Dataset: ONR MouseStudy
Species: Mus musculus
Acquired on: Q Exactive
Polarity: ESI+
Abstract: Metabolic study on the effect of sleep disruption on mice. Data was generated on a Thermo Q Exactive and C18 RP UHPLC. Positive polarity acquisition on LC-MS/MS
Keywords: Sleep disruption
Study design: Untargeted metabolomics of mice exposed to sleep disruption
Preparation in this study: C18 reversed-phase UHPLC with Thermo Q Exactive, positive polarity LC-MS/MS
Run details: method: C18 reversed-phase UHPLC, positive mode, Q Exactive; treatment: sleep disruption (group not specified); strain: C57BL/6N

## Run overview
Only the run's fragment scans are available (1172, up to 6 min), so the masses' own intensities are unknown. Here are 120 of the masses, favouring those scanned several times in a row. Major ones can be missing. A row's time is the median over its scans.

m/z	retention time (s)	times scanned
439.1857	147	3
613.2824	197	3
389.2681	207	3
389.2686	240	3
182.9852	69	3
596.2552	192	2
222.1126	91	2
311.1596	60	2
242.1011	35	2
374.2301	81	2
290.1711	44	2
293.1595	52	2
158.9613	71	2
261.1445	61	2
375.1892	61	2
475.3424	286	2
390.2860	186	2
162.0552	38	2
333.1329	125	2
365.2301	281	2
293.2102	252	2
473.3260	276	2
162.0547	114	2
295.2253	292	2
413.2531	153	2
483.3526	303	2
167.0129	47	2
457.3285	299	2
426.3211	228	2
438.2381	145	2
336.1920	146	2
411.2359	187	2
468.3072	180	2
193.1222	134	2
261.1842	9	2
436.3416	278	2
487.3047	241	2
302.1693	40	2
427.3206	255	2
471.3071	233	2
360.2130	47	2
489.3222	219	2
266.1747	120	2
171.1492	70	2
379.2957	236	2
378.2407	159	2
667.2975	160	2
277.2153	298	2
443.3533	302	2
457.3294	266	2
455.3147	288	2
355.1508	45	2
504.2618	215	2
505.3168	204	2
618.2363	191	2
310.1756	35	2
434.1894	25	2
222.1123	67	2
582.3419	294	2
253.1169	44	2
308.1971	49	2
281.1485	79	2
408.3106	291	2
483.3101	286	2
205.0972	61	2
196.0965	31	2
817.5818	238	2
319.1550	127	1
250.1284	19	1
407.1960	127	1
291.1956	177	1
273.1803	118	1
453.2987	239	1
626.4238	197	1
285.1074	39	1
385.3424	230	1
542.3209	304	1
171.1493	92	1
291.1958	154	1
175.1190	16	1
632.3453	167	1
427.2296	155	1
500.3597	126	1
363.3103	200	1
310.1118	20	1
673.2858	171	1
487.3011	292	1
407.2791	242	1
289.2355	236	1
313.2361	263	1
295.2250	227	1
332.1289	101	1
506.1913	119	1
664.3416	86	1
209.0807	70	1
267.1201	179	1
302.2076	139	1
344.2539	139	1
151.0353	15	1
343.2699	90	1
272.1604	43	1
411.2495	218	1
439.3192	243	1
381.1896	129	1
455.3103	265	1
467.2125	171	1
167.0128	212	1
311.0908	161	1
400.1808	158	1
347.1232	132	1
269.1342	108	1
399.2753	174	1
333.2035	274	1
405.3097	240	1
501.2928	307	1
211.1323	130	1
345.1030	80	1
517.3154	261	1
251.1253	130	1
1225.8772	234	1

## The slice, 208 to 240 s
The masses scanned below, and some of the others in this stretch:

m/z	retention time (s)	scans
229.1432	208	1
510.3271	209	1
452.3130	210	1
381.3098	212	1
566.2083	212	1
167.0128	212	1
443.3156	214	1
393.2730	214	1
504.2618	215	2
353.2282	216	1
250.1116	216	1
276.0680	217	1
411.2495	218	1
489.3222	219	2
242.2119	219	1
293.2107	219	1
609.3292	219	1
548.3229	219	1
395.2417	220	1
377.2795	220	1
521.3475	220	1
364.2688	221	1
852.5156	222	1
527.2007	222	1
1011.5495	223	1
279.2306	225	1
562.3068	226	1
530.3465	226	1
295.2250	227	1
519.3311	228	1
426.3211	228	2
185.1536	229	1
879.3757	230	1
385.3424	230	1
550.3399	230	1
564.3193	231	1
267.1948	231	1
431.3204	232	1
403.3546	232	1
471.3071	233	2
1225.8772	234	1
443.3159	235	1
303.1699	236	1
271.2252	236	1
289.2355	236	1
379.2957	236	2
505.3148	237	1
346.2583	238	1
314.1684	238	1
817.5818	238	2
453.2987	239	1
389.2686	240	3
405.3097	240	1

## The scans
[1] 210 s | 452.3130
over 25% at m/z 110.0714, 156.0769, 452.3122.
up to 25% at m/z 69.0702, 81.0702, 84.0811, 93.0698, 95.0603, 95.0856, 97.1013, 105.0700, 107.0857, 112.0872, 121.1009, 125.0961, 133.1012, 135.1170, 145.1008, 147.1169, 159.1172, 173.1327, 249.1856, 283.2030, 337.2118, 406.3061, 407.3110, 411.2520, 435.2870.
C24H42N3O5+; most likely C24H41N3O5 as [M+H]+. No structure assigned. (p = 0.88). Class: Carboxylic acids and derivatives.
Peak assignments:
452.3122 C24H42N3O5+ (precursor)
435.2870 C24H39N2O5+ (loss of NH3)
406.3061 C23H40N3O3+ (loss of CH2O2)
337.2118 C18H29N2O4+
283.2030 C15H27N2O3+
249.1856 C16H25O2+
173.1327 C13H17+
159.1172 C12H15+
156.0769 C6H10N3O2+
147.1169 C11H15+
145.1008 C11H13+
135.1170 C10H15+
133.1012 C10H13+
125.0961 C8H13O+
121.1009 C9H13+
112.0872 C5H10N3+
110.0714 C5H8N3+
107.0857 C8H11+
105.0700 C8H9+
97.1013 C7H13+
95.0856 C7H11+
95.0603 C5H7N2+
93.0698 C7H9+
84.0811 C5H10N+
81.0702 C6H9+
69.0702 C5H9+
Chance of each structure for C24H41N3O5 [M+H]+:
O=C(O)CCCCCCCCCCCCCCCCC(=O)NC(Cc1cnc[nH]1)C(=O)O (in silico): 12%
O=C(CCCCCCCC1OC1CCCCCCCCO)NC(Cc1cnc[nH]1)C(=O)O (in silico): 4%
other: 84%

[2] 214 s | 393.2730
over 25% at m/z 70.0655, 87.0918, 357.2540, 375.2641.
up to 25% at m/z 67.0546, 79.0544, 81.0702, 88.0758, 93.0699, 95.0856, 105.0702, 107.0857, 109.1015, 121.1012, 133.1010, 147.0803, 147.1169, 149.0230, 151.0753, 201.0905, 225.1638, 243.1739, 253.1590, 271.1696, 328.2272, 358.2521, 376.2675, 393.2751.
Composition C22H37N2O4+; not identified further. (p = 0.98).
Peak assignments:
393.2751 C22H37N2O4+ (precursor)
375.2641 C22H35N2O3+ (loss of H2O)
357.2540 C22H33N2O2+ (loss of 2 H2O)
328.2272 C21H30NO2+
243.1739 C17H23O+
201.0905 C13H13O2+
151.0753 C9H11O2+
149.0230 C8H5O3+
147.1169 C11H15+
147.0803 C10H11O+
133.1010 C10H13+
121.1012 C9H13+
109.1015 C8H13+
107.0857 C8H11+
105.0702 C8H9+
95.0856 C7H11+
93.0699 C7H9+
88.0758 C4H10NO+
87.0918 C4H11N2+
81.0702 C6H9+
79.0544 C6H7+
70.0655 C4H8N+
67.0546 C5H7+

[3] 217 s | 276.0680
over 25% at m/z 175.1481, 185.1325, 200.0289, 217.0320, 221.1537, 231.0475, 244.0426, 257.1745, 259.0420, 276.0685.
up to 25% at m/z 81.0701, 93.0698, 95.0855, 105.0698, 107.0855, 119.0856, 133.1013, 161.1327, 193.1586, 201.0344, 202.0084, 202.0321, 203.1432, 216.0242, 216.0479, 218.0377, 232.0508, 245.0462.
Composition C14H14NO3S+; not identified further. (p = 0.90).
Peak assignments:
276.0685 C14H14NO3S+ (precursor)
259.0420 C14H11O3S+ (loss of NH3)
244.0426 C13H10NO2S+ (loss of CH4O)
231.0475 C13H11O2S+ (loss of CH3NO)
217.0320 C12H9O2S+ (loss of C2H5NO)
216.0479 C12H10NOS+ (loss of C2H4O2)
216.0242 C12H8O2S+•
202.0084 C11H6O2S+•
200.0289 C12H8OS+•
119.0856 C9H11+
107.0855 C8H11+
105.0698 C8H9+
93.0698 C7H9+
81.0701 C6H9+

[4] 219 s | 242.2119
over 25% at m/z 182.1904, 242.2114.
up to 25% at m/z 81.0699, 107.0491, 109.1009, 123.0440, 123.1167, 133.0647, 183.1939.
C14H28NO2+; most likely C14H27NO2 as [M+H]+. No structure assigned. (p = 0.93).
Peak assignments:
242.2114 C14H28NO2+ (precursor)
182.1904 C12H24N+ (loss of C2H4O2)
123.1167 C9H15+
109.1009 C8H13+
107.0491 C7H7O+
81.0699 C6H9+

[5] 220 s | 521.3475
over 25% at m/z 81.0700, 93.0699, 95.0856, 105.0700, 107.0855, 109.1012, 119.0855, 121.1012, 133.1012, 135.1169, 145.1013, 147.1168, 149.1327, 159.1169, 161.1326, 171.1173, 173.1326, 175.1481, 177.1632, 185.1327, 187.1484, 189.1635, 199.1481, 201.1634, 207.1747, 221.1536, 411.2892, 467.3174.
C30H49O7+; most likely C30H48O7 as [M+H]+. No structure assigned. (p = 0.97).
Peak assignments:
467.3174 C30H43O4+ (loss of 3 H2O)
411.2892 C27H39O3+
221.1536 C14H21O2+
207.1747 C14H23O+
201.1634 C15H21+
199.1481 C15H19+
189.1635 C14H21+
187.1484 C14H19+
185.1327 C14H17+
177.1632 C13H21+
175.1481 C13H19+
173.1326 C13H17+
171.1173 C13H15+
161.1326 C12H17+
159.1169 C12H15+
149.1327 C11H17+
147.1168 C11H15+
145.1013 C11H13+
135.1169 C10H15+
133.1012 C10H13+
121.1012 C9H13+
119.0855 C9H11+
109.1012 C8H13+
107.0855 C8H11+
105.0700 C8H9+
95.0856 C7H11+
93.0699 C7H9+
81.0700 C6H9+

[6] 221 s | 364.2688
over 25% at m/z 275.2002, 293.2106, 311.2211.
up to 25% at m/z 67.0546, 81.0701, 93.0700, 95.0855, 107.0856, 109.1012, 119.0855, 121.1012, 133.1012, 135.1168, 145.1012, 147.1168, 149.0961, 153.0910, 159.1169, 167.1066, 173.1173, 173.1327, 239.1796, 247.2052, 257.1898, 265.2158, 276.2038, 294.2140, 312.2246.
C18H38NO6+; most likely C18H34O6 as [M+NH4]+. No structure assigned. (p = 0.97). Class: Fatty Acyls.
Peak assignments:
311.2211 C18H31O4+ (loss of 2 H2O + NH3)
293.2106 C18H29O3+
275.2002 C18H27O2+
265.2158 C17H29O2+
247.2052 C17H27O+
173.1327 C13H17+
173.1173 C9H17O3+
167.1066 C10H15O2+
159.1169 C12H15+
153.0910 C9H13O2+
149.0961 C10H13O+
147.1168 C11H15+
145.1012 C11H13+
135.1168 C10H15+
133.1012 C10H13+
121.1012 C9H13+
119.0855 C9H11+
109.1012 C8H13+
107.0856 C8H11+
95.0855 C7H11+
93.0700 C7H9+
81.0701 C6H9+
67.0546 C5H7+
Chance of each structure for C18H34O6 [M+NH4]+:
Phloionic acid, O=C(O)CCCCCCCC(O)C(O)CCCCCCCC(=O)O: 46%
other: 54%

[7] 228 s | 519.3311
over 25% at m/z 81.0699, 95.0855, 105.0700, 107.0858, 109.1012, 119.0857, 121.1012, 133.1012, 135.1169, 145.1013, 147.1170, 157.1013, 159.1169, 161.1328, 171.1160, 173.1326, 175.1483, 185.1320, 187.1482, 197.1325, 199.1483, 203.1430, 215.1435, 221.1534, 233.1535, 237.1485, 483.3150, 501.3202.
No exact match. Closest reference: Arjungenin, CC1(C)CCC2(C(=O)O)CCC3(C)C(=CCC4C5(C)CC(O)C(O)C(C)(CO)C5CCC43C)C2C1O ([M+H-H2O]+ 487.3418), shifted by +31.9898 (+O2). Ion formula C30H47O7+. Treat the relationship as a lead only.
Peak assignments:
501.3202 C30H45O6+ (loss of H2O)
237.1485 C14H21O3+
233.1535 C15H21O2+
221.1534 C14H21O2+
199.1483 C15H19+
197.1325 C15H17+
187.1482 C14H19+
185.1320 C14H17+
175.1483 C13H19+
173.1326 C13H17+
171.1160 C13H15+
161.1328 C12H17+
159.1169 C12H15+
157.1013 C12H13+
147.1170 C11H15+
145.1013 C11H13+
135.1169 C10H15+
133.1012 C10H13+
121.1012 C9H13+
119.0857 C9H11+
109.1012 C8H13+
105.0700 C8H9+
95.0855 C7H11+

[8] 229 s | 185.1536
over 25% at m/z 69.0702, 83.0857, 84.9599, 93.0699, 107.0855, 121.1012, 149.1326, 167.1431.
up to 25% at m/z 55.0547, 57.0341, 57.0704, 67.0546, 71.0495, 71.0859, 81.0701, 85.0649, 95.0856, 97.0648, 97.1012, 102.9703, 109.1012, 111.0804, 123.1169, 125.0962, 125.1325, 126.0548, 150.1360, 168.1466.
Composition C11H21O2+; not identified further. (p = 1.00).
Peak assignments:
167.1431 C11H19O+ (loss of H2O)
149.1326 C11H17+ (loss of 2 H2O)
125.1325 C9H17+ (loss of C2H4O2)
125.0962 C8H13O+ (loss of C3H8O)
123.1169 C9H15+ (loss of C2H6O2)
121.1012 C9H13+
111.0804 C7H11O+ (loss of C4H10O)
109.1012 C8H13+ (loss of C3H8O2)
107.0855 C8H11+
97.1012 C7H13+ (loss of C4H8O2)
97.0648 C6H9O+ (loss of C5H12O)
95.0856 C7H11+ (loss of C4H10O2)
93.0699 C7H9+
85.0649 C5H9O+
83.0857 C6H11+
81.0701 C6H9+
71.0859 C5H11+
71.0495 C4H7O+
69.0702 C5H9+
67.0546 C5H7+
57.0704 C4H9+
57.0341 C3H5O+
55.0547 C4H7+

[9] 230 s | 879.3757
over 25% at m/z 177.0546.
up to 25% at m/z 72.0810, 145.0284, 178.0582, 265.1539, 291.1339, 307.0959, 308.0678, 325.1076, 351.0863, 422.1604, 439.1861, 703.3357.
C48H55N4O12+; most likely C48H54N4O12 as [M+H]+. No structure assigned. (p = 0.88).
Peak assignments:
439.1861 C24H27N2O6+
422.1604 C24H24NO6+
308.0678 C16H10N3O4+
291.1339 C15H19N2O4+
265.1539 C14H21N2O3+
177.0546 C10H9O3+
145.0284 C9H5O2+
72.0810 C4H10N+

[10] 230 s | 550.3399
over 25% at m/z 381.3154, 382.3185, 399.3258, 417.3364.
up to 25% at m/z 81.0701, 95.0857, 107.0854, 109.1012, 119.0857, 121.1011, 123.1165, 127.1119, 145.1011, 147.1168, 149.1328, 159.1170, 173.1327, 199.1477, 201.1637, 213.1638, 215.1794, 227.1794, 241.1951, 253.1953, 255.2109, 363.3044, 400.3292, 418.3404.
C27H52NO8S+; most likely C27H48O8S as [M+NH4]+. No structure assigned.

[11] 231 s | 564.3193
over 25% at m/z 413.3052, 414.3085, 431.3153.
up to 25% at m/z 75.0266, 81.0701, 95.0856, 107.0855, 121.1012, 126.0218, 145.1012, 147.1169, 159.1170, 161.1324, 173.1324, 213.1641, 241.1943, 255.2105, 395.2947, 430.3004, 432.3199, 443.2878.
C27H50NO9S+; most likely C27H46O9S as [M+NH4]+. No structure assigned.

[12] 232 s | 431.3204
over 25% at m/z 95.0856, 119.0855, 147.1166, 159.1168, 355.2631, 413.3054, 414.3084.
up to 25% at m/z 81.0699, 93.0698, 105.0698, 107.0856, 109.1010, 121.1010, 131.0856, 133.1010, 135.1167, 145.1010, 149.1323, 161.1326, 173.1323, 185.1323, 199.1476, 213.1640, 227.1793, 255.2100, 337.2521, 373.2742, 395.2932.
Fragments with one fitting formula: 173.1323 C13H17+, 161.1326 C12H17+, 159.1168 C12H15+, 149.1323 C11H17+, 147.1166 C11H15+, 145.1010 C11H13+, 135.1167 C10H15+, 133.1010 C10H13+, 131.0856 C10H11+, 121.1010 C9H13+, 119.0855 C9H11+, 109.1010 C8H13+, 107.0856 C8H11+, 105.0698 C8H9+, 95.0856 C7H11+, 93.0698 C7H9+, 81.0699 C6H9+.

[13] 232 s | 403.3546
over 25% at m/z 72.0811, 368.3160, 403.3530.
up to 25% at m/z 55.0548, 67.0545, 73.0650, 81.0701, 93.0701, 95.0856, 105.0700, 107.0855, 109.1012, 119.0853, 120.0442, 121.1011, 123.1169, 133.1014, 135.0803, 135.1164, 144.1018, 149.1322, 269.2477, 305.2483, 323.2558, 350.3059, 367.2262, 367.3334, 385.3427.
C22H47N2O4+; most likely C22H46N2O4 as [M+H]+. No structure assigned. (p = 0.81). Class: Fatty Acyls.
Peak assignments:
403.3530 C22H47N2O4+ (precursor)
385.3427 C22H45N2O3+ (loss of H2O)
368.3160 C22H42NO3+ (loss of H2O + NH3)
367.3334 C22H43N2O2+ (loss of 2 H2O)
350.3059 C22H40NO2+ (loss of 2 H2O + NH3)
269.2477 C17H33O2+
149.1322 C11H17+
144.1018 C7H14NO2+
135.1164 C10H15+
135.0803 C9H11O+
133.1014 C10H13+
123.1169 C9H15+
121.1011 C9H13+
120.0442 C7H6NO+
119.0853 C9H11+
109.1012 C8H13+
107.0855 C8H11+
105.0700 C8H9+
95.0856 C7H11+
93.0701 C7H9+
81.0701 C6H9+
73.0650 C4H9O+
72.0811 C4H10N+
67.0545 C5H7+
55.0548 C4H7+

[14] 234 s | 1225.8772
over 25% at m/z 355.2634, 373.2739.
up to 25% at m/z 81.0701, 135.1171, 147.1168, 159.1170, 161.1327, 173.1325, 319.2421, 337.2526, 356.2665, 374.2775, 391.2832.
Fragments with one fitting formula: 173.1325 C13H17+, 161.1327 C12H17+, 159.1170 C12H15+, 147.1168 C11H15+, 81.0701 C6H9+.

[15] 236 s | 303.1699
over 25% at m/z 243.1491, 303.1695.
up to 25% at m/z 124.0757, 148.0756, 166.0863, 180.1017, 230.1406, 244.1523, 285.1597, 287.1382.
[M+H]+ of C17H22N2O3; a weak lead is CCC1=C(C)C(=O)NC1=Cc1[nH]c(C)c(CCC(=O)O)c1C or something close to it. (p = 0.52). Class: Tetrapyrroles and derivatives.
Peak assignments:
303.1695 C17H23N2O3+ (precursor)
287.1382 C16H19N2O3+ (loss of CH4)
285.1597 C17H21N2O2+ (loss of H2O)
243.1491 C15H19N2O+ (loss of C2H4O2)
180.1017 C10H14NO2+
166.0863 C9H12NO2+
148.0756 C9H10NO+
124.0757 C7H10NO+
Chance of each structure for C17H22N2O3 [M+H]+:
CCC1=C(C)C(=O)NC1=Cc1[nH]c(C)c(CCC(=O)O)c1C: 29%
CCC1=C(CC)C(=Cc2[nH]cc(CCC(=O)O)c2C)NC1=O: 5%
CCC1=C(C)C(=O)NC1=Cc1cc(C)c(CCCC(=O)O)[nH]1: 4%
other: 62%

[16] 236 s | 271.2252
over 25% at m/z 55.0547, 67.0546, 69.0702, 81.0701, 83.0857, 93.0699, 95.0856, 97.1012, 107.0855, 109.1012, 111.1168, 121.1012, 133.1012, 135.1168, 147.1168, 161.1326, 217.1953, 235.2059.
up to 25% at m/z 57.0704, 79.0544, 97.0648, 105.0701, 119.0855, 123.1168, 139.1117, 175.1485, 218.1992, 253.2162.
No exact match. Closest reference: FA 16:1 ([M+H]+ 255.2319), shifted by +15.9949 (+O). So [M+H]+ of C16H30O3. Most simply an extra oxygen (hydroxylated or oxidized form), position undetermined. The link is tentative.
Peak assignments:
253.2162 C16H29O2+ (loss of H2O)
235.2059 C16H27O+ (loss of 2 H2O)
139.1117 C9H15O+
135.1168 C10H15+
123.1168 C9H15+
121.1012 C9H13+
111.1168 C8H15+
109.1012 C8H13+
107.0855 C8H11+
97.1012 C7H13+
97.0648 C6H9O+
95.0856 C7H11+
93.0699 C7H9+
83.0857 C6H11+
81.0701 C6H9+
79.0544 C6H7+
69.0702 C5H9+
67.0546 C5H7+
57.0704 C4H9+
55.0547 C4H7+

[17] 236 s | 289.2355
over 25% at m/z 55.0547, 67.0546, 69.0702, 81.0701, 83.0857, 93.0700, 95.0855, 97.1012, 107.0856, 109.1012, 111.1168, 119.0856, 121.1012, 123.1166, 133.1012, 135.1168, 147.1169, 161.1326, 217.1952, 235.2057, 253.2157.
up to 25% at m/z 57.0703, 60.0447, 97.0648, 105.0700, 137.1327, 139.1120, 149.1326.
C16H33O4+; most likely C16H32O4 as [M+H]+. No structure assigned. (p = 1.00). Class: Fatty Acyls.
Peak assignments:
253.2157 C16H29O2+ (loss of 2 H2O)
235.2057 C16H27O+ (loss of 3 H2O)
217.1952 C16H25+
149.1326 C11H17+
147.1169 C11H15+
139.1120 C9H15O+
137.1327 C10H17+
135.1168 C10H15+
133.1012 C10H13+
123.1166 C9H15+
121.1012 C9H13+
119.0856 C9H11+
111.1168 C8H15+
109.1012 C8H13+
107.0856 C8H11+
105.0700 C8H9+
97.1012 C7H13+
97.0648 C6H9O+
95.0855 C7H11+
93.0700 C7H9+
83.0857 C6H11+
81.0701 C6H9+
69.0702 C5H9+
67.0546 C5H7+
57.0703 C4H9+
55.0547 C4H7+
Chance of each structure for C16H32O4 [M+H]+:
10,16-dihydroxyhexadecanoic acid, O=C(O)CCCCCCCCC(O)CCCCCCO: 13%
9,16-dihydroxy-palmitic acid, O=C(O)CCCCCCCC(O)CCCCCCCO: 5%
11,16-dihydroxyhexadecanoic acid, O=C(O)CCCCCCCCCC(O)CCCCCO: 3%
other: 79%

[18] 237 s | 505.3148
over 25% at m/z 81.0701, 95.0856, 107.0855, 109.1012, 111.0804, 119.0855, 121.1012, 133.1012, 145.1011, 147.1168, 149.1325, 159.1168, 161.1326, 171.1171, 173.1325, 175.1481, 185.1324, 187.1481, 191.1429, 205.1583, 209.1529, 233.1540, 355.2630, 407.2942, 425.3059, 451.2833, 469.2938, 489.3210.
C29H45O7+; most likely C29H44O7 as [M+H]+. No structure assigned. (p = 0.95).
Peak assignments:
469.2938 C29H41O5+ (loss of 2 H2O)
451.2833 C29H39O4+ (loss of 3 H2O)
425.3059 C28H41O3+ (loss of CH4O4)
407.2942 C28H39O2+
355.2630 C24H35O2+
233.1540 C15H21O2+
209.1529 C13H21O2+
205.1583 C14H21O+
191.1429 C13H19O+
187.1481 C14H19+
185.1324 C14H17+
175.1481 C13H19+
173.1325 C13H17+
171.1171 C13H15+
161.1326 C12H17+
159.1168 C12H15+
149.1325 C11H17+
147.1168 C11H15+
145.1011 C11H13+
133.1012 C10H13+
121.1012 C9H13+
119.0855 C9H11+
111.0804 C7H11O+
109.1012 C8H13+
107.0855 C8H11+
95.0856 C7H11+
81.0701 C6H9+

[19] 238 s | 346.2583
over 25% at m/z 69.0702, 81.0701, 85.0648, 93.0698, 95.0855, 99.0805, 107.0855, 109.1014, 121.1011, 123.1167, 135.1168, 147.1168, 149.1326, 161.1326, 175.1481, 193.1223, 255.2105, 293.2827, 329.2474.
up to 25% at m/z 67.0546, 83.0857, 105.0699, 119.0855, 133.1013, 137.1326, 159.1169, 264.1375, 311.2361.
C18H36NO5+; most likely C18H32O5 as [M+NH4]+. No structure assigned. This scan alone may not settle the call. (p = 0.86).
Peak assignments:
175.1481 C13H19+
161.1326 C12H17+
159.1169 C12H15+
149.1326 C11H17+
147.1168 C11H15+
137.1326 C10H17+
135.1168 C10H15+
133.1013 C10H13+
123.1167 C9H15+
121.1011 C9H13+
119.0855 C9H11+
109.1014 C8H13+
107.0855 C8H11+
105.0699 C8H9+
99.0805 C6H11O+
95.0855 C7H11+
93.0698 C7H9+
85.0648 C5H9O+
83.0857 C6H11+
81.0701 C6H9+
69.0702 C5H9+
67.0546 C5H7+

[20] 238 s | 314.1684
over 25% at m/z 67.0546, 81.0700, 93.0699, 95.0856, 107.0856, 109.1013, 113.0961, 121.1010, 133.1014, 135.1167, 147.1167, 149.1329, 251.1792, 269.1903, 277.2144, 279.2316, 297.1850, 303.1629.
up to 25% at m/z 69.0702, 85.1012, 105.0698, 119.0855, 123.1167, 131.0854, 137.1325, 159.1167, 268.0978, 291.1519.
Fragments with one fitting formula: 159.1167 C12H15+, 149.1329 C11H17+, 147.1167 C11H15+, 135.1167 C10H15+, 133.1014 C10H13+, 131.0854 C10H11+, 123.1167 C9H15+, 121.1010 C9H13+, 119.0855 C9H11+, 109.1013 C8H13+, 107.0856 C8H11+, 105.0698 C8H9+, 95.0856 C7H11+, 93.0699 C7H9+, 85.1012 C6H13+, 81.0700 C6H9+, 69.0702 C5H9+, 67.0546 C5H7+.

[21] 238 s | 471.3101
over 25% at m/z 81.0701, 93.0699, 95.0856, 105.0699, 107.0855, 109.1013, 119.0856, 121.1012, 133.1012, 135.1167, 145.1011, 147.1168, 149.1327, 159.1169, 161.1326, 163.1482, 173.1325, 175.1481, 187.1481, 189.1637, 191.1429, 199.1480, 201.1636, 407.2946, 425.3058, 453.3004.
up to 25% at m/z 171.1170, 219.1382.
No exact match. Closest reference: Arjungenin, CC1(C)CCC2(C(=O)O)CCC3(C)C(=CCC4C5(C)CC(O)C(O)C(C)(CO)C5CCC43C)C2C1O ([M+H-H2O]+ 487.3418), shifted by -16.0313 (-CH4). That gives C29H43O5+. The link is tentative.
Peak assignments:
453.3004 C29H41O4+ (loss of H2O)
425.3058 C28H41O3+ (loss of CH2O2)
219.1382 C14H19O2+
201.1636 C15H21+
199.1480 C15H19+
191.1429 C13H19O+
189.1637 C14H21+
187.1481 C14H19+
175.1481 C13H19+
173.1325 C13H17+
171.1170 C13H15+
163.1482 C12H19+
161.1326 C12H17+
159.1169 C12H15+
147.1168 C11H15+
145.1011 C11H13+
135.1167 C10H15+
133.1012 C10H13+
121.1012 C9H13+
119.0856 C9H11+
109.1013 C8H13+
107.0855 C8H11+
105.0699 C8H9+
95.0856 C7H11+
93.0699 C7H9+

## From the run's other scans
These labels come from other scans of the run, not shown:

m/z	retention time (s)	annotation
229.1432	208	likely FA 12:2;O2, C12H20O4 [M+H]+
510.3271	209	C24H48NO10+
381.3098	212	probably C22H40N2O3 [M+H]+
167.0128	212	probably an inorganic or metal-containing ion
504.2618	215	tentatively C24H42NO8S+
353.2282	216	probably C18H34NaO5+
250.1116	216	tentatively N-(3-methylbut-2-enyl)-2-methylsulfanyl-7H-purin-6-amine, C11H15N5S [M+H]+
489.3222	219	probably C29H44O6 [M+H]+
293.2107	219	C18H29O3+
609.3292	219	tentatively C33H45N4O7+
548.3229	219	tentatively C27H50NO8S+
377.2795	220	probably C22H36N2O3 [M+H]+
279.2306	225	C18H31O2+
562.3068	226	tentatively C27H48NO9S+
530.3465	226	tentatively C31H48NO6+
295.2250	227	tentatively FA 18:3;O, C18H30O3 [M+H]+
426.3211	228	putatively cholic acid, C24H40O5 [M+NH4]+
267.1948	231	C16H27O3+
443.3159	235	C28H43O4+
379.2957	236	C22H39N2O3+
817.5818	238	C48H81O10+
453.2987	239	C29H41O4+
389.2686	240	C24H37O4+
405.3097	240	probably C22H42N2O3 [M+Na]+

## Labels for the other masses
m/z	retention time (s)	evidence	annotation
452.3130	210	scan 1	probably C24H41N3O5 [M+H]+
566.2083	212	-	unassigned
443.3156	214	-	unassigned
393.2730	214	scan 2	C22H37N2O4+
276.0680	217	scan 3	C14H14NO3S+
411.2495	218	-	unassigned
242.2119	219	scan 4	probably C14H27NO2 [M+H]+
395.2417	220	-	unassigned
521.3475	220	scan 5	probably C30H48O7 [M+H]+
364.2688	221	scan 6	probably C18H34O6 [M+NH4]+
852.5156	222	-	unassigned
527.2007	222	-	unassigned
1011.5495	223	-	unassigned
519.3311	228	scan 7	C30H47O7+
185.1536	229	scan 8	C11H21O2+
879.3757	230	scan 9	probably C48H54N4O12 [M+H]+
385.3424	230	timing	probably [M+H-H2O]+ of the molecule that gives 403.3546 (C22H46N2O4)
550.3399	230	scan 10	probably C27H48O8S [M+NH4]+
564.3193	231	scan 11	probably C27H46O9S [M+NH4]+
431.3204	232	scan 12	unassigned
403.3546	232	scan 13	probably C22H46N2O4 [M+H]+
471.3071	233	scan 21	C29H43O5+
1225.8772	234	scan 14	unassigned
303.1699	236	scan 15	tentatively CCC1=C(C)C(=O)NC1=Cc1[nH]c(C)c(CCC(=O)O)c1C or an isomer, C17H22N2O3 [M+H]+
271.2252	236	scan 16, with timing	probably [M+H-H2O]+ of the molecule that gives 289.2355 (C16H32O4)
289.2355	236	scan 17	probably C16H32O4 [M+H]+
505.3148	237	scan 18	probably C29H44O7 [M+H]+
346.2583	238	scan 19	probably C18H32O5 [M+NH4]+
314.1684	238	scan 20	unassigned

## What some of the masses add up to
- At 232 s, 2 masses probably come from one molecule, C22H46N2O4: 403.3546 [M+H]+ and 385.3424 [M+H-H2O]+.
- At 236 s, 2 masses probably come from one molecule, C16H32O4: 289.2355 [M+H]+ and 271.2252 [M+H-H2O]+.